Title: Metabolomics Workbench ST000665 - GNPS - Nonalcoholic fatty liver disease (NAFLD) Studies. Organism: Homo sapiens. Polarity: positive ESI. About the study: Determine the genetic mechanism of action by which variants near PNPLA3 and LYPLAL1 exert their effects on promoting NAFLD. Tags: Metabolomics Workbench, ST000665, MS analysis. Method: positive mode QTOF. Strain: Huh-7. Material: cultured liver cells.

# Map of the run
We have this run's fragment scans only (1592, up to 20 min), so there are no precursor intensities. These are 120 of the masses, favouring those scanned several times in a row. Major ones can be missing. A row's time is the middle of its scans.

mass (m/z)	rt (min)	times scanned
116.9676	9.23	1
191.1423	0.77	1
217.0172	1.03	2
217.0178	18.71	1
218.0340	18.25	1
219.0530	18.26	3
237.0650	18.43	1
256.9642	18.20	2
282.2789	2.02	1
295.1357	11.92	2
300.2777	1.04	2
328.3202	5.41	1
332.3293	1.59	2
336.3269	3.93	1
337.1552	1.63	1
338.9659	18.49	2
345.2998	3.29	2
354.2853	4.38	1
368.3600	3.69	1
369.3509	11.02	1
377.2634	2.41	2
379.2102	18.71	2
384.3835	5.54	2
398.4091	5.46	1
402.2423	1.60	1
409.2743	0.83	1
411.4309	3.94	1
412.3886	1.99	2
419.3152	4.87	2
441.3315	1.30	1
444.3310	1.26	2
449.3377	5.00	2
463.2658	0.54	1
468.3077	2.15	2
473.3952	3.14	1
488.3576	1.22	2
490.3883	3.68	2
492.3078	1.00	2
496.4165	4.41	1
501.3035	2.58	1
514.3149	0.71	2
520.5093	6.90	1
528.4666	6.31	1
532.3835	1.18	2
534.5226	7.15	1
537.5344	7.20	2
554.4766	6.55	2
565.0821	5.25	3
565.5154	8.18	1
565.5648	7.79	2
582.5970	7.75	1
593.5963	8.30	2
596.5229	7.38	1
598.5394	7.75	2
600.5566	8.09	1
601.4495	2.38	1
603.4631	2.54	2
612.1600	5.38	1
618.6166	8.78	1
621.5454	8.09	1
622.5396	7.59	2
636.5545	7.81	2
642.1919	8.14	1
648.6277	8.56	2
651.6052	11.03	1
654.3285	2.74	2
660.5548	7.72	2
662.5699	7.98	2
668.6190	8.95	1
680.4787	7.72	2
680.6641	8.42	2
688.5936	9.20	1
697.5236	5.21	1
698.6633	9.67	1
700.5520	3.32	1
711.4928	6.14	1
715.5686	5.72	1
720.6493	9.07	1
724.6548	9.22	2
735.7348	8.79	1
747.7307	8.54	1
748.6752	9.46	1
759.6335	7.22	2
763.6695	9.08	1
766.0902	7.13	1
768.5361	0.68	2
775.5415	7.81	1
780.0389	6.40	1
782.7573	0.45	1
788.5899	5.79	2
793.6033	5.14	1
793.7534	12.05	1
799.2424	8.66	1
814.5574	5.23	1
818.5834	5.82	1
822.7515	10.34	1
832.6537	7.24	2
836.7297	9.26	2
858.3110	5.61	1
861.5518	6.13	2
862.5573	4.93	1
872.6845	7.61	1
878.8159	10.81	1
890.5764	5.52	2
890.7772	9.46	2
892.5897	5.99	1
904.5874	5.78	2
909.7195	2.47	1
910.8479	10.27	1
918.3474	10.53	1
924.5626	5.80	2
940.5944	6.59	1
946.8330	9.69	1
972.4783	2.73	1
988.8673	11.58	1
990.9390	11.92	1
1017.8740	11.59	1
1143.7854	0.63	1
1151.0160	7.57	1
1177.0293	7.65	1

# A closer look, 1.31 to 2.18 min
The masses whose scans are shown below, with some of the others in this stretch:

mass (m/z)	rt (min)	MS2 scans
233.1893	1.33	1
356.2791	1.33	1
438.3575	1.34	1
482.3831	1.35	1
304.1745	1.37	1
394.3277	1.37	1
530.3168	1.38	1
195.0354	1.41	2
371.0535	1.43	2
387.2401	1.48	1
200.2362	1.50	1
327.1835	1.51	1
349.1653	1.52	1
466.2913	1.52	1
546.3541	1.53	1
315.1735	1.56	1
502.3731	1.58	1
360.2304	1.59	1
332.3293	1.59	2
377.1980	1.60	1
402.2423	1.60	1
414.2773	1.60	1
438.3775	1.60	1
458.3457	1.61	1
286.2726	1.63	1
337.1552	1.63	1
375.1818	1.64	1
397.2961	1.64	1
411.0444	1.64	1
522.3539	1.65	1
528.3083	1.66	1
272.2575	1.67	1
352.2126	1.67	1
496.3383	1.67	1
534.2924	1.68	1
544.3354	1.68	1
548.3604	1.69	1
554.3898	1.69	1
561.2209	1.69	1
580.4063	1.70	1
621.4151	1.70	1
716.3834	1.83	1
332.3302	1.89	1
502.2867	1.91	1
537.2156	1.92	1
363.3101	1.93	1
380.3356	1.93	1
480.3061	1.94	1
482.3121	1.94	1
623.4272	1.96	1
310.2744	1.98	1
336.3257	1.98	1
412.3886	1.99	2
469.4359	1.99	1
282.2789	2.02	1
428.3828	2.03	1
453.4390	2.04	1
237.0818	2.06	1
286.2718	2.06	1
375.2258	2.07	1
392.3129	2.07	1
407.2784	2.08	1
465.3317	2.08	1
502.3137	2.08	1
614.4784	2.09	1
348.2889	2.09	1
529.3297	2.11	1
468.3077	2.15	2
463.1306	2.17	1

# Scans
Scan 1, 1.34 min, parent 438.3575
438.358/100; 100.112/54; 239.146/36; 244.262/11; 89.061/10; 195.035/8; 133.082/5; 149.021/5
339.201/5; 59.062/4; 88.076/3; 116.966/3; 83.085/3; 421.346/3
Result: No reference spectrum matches. No formula scored well. Small ions: 100.112 C6H14N+, 88.076 C4H10NO+.

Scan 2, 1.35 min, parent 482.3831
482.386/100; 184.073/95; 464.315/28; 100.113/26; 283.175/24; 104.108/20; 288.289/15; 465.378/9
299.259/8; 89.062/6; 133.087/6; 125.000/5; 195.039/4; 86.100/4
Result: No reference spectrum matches. No formula scored well. Small ions: 104.108 C5H14NO+, 100.113 C6H14N+.

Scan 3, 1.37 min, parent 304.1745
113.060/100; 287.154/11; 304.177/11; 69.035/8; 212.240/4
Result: [M+NH4]+ of C14H22O6, probably C=C(C)C(=O)OCCOCCOCCOC(=O)C(=C)C. Estimated probability 0.75. Class: Carboxylic acids and derivatives.
Candidates for C14H22O6 [M+NH4]+, with the chance of each: C=C(C)C(=O)OCCOCCOCCOC(=O)C(=C)C 0.75 | none of these 0.25

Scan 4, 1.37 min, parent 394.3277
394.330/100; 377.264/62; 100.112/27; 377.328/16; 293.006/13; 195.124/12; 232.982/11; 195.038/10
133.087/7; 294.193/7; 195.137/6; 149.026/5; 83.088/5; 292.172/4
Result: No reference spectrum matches. No formula scored well. Small ions: 133.087 C6H13O3+, 100.112 C6H14N+.

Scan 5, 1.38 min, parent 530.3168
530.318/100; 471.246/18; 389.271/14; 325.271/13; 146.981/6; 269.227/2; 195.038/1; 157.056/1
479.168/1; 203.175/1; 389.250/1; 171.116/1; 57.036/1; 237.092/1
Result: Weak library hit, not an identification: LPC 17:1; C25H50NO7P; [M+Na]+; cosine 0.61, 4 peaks. No formula scored well. Mass differences fit C3H9N to 471.246.

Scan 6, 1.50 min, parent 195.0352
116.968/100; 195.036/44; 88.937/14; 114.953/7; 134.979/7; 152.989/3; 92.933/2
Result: Reads as inorganic or metal-containing ion. Estimated probability 0.80.

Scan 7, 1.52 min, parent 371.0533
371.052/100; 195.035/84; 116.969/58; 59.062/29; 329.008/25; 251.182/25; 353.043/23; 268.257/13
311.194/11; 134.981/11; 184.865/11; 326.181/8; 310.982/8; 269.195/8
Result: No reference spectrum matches. No formula scored well. Mass differences fit H2O to 353.043, C3H6 to 329.008.

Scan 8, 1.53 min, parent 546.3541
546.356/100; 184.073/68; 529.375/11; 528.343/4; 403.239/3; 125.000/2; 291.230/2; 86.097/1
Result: Fragment formulas: 528.343 C28H51NO6P+, 184.073 C5H15NO4P+. C28H53NO7P+; most likely C28H52NO7P as [M+H]+. No structure assigned. Estimated probability 0.79.

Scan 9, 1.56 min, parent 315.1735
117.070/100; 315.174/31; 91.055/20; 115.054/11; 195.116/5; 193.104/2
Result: Peaks explained: 117.070 C9H9+, 91.055 C7H7+. Best ion formula, uncertain: C23H23O+. Estimated probability 0.78.

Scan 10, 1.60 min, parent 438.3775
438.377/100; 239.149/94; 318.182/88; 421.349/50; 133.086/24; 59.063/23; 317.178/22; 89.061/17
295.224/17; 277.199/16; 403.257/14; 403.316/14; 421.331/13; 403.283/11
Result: Best ion formula, uncertain: C23H52NO6+.

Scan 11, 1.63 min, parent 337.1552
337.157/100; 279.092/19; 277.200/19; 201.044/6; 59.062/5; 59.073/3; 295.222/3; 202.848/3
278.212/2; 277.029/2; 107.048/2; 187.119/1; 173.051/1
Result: Best ion formula, uncertain: C23H22NaO+. Another ion of the same compound would help confirm this.

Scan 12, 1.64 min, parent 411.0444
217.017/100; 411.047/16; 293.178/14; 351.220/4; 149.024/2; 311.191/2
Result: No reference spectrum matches. Formula candidates: C10H21O13P2+ 0.17.

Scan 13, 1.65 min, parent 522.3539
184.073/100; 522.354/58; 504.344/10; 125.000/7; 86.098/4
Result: The ion is C26H53NO7P+. Estimated probability 1.00.

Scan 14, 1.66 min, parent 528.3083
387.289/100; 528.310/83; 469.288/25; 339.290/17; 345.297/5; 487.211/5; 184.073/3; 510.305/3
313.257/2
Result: Fragment formulas: 387.289 C25H39O3+, 339.290 C21H39O3+. Level 3: LPE 22:5 | C27H46NO7P | [M+H]+.

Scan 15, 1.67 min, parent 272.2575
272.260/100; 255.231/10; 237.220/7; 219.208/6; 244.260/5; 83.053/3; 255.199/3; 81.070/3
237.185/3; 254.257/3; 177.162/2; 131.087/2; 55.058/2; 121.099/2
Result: Peaks explained: 255.231 C16H31O2+, 237.220 C16H29O+, 81.070 C6H9+. The ion is C16H34NO2+.

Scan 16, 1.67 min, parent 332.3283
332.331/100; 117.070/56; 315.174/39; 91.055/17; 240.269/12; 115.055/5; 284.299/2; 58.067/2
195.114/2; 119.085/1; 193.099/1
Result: Assigned ions: 240.269 C16H34N+, 117.070 C9H9+, 91.055 C7H7+. [M]+ of C23H42N: Benzyl-dimethyl-tetradecylammonium, CCCCCCCCCCCCCC[N+](C)(C)Cc1ccccc1, or an isomer much like it. Estimated probability 0.91.

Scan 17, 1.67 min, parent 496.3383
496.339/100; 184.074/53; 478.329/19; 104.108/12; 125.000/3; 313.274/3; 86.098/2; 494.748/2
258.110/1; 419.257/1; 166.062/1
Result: Fragment formulas: 478.329 C24H49NO6P+, 184.074 C5H15NO4P+. LPC 16:0, C24H50NO7P, [M+H]+; lysophosphatidylcholine by its class-specific fragments.

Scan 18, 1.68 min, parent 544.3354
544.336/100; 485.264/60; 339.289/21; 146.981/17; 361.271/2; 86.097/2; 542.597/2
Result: Fragments: 485.264 C23H43NaO7P+, 146.981 C2H5NaO4P+. C26H52NNaO7P+; most likely C26H52NO7P as [M+Na]+. No structure assigned. Estimated probability 0.98.

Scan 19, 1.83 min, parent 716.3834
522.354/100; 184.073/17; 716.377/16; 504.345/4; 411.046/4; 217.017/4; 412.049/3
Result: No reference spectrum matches. Formula candidates: C35H58NO14+ 0.10.

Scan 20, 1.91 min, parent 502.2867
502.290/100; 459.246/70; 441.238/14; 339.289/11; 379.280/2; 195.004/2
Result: Assigned product ions: 459.246 C21H41NaO7P+, 441.238 C21H39NaO6P+, 379.280 C21H40NaO4+, 195.004 C3H9NaO6P+. [M+Na]+ of LPE 18:1, C23H46NO7P; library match, given at the level the spectrum supports. The chain is known only by its carbons and double bonds.

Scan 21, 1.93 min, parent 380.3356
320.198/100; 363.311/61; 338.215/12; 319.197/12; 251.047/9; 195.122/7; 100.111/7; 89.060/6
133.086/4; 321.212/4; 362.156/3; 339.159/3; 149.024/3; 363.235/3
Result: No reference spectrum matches. No formula scored well. Mass differences fit NH3 to 363.311. Small ions: 100.111 C6H14N+, 89.060 C4H9O2+.

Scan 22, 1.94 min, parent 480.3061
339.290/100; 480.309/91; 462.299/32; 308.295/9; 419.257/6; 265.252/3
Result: Elutes with scan 20, and the two masses fit one molecule, C23H46NO7P, as [M+Na]+ there and [M+H]+ here. Fragment formulas: 462.299 C23H45NO6P+, 339.290 C21H39O3+. [M+H]+ of LPE 18:1, C23H46NO7P (rule-based lipid annotation).

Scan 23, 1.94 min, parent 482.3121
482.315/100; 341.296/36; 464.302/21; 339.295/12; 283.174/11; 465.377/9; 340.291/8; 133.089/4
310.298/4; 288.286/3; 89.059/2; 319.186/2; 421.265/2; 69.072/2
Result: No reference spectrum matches. No formula scored well. Mass differences fit H2O to 464.302, C2H8NO4P to 341.296.

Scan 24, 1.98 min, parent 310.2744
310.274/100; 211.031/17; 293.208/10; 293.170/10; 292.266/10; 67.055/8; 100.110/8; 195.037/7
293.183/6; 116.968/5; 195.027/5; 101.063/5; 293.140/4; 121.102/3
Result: Best ion formula, uncertain: C19H36NO2+. This scan alone may not settle the call.

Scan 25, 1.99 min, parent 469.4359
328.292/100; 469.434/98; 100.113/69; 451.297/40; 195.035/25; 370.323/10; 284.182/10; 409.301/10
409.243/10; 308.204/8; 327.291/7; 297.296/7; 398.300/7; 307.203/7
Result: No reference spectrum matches. No formula scored well. Small ions: 100.113 C6H14N+.

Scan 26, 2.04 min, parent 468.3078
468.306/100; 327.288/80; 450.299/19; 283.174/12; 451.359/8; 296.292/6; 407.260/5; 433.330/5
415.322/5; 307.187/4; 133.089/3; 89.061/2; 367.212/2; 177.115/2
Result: Peaks explained: 450.299 C22H45NO6P+, 327.288 C20H39O3+. Fragments are those of a lysophosphatidylethanolamine. Mass fits LPE 17:0, C22H46NO7P, as [M+H]+. The spectrum gives chain length, not branching or attachment site.

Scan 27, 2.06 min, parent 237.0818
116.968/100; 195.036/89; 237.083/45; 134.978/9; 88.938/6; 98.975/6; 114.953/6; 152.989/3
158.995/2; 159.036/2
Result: Reads as inorganic or metal-containing ion. Estimated probability 0.93.

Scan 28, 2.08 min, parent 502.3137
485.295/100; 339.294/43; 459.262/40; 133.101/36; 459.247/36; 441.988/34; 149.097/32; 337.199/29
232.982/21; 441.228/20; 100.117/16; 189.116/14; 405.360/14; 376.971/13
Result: Best ion formula, uncertain: C29H44NO6+. The call may need more than this one scan.

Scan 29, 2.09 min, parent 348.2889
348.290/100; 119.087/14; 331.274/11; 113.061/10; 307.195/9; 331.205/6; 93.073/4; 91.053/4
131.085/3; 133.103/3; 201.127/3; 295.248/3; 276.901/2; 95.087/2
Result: Assigned ions: 131.085 C10H11+, 91.053 C7H7+. Best ion formula, uncertain: C22H38NO2+.

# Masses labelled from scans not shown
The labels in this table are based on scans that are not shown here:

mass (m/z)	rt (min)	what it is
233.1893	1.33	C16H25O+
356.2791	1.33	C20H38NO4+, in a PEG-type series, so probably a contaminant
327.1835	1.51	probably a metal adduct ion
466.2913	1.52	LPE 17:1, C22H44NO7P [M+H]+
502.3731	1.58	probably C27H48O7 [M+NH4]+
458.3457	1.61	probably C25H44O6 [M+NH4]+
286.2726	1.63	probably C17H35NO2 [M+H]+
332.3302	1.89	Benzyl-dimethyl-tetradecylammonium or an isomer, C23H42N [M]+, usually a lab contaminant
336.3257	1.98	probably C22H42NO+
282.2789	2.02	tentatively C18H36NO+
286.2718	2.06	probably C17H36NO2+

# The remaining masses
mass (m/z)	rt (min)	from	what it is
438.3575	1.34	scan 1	no label
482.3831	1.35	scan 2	no label
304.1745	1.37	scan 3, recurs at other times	likely C=C(C)C(=O)OCCOCCOCCOC(=O)C(=C)C, C14H22O6 [M+NH4]+, usually a lab contaminant (perhaps background, or a peak's tail)
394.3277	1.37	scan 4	no label
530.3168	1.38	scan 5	no label
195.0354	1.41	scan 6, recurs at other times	probably an inorganic or metal-containing ion (perhaps background, or a peak's tail)
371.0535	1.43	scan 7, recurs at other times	no label (perhaps background, or a peak's tail)
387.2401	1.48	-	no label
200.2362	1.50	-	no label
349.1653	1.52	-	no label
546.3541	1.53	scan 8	probably C28H52NO7P [M+H]+
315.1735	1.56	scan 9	tentatively C23H23O+
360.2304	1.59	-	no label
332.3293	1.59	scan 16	Benzyl-dimethyl-tetradecylammonium or an isomer, C23H42N [M]+, usually a lab contaminant
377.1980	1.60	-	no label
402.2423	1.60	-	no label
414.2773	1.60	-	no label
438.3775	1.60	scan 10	tentatively C23H52NO6+
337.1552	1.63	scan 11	tentatively C23H22NaO+
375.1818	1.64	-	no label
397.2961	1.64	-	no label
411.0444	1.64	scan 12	no label
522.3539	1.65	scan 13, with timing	probably [M+H]+ of the molecule that gives 544.3354 (C26H52NO7P)
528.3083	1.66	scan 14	LPE 22:5, C27H46NO7P [M+H]+
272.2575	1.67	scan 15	probably C16H34NO2+
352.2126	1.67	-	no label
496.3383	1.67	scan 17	LPC 16:0, C24H50NO7P [M+H]+
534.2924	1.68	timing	probably [M+K]+ of the molecule that gives 496.3383 (LPC 16:0)
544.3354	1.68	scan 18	probably C26H52NO7P [M+Na]+
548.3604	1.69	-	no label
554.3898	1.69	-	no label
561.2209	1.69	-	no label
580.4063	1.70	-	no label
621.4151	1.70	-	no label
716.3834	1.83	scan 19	no label
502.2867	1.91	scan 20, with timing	probably [M+Na]+ of the molecule that gives 480.3061 (LPE 18:1)
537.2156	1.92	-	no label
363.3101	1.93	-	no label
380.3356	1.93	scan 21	no label
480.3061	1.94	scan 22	LPE 18:1, C23H46NO7P [M+H]+
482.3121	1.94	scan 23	no label
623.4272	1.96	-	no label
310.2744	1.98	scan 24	tentatively C19H36NO2+
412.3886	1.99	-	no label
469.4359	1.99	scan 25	no label
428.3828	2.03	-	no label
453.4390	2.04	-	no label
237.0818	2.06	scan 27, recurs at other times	probably an inorganic or metal-containing ion (perhaps background, or a peak's tail)
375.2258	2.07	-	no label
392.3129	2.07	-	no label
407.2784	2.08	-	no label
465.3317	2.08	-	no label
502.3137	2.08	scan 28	tentatively C29H44NO6+
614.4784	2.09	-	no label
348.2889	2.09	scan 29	tentatively C22H38NO2+
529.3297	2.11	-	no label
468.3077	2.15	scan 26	LPE 17:0, C22H46NO7P [M+H]+
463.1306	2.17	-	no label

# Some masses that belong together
- At 1.67 min, 2 masses probably come from one molecule, LPC 16:0 (C24H50NO7P): 496.3383 [M+H]+ and 534.2924 [M+K]+.
- At 1.68 min, 2 masses probably come from one molecule, C26H52NO7P: 544.3354 [M+Na]+ and 522.3539 [M+H]+.
- At 1.94 min, 2 masses probably come from one molecule, LPE 18:1 (C23H46NO7P): 480.3061 [M+H]+ and 502.2867 [M+Na]+.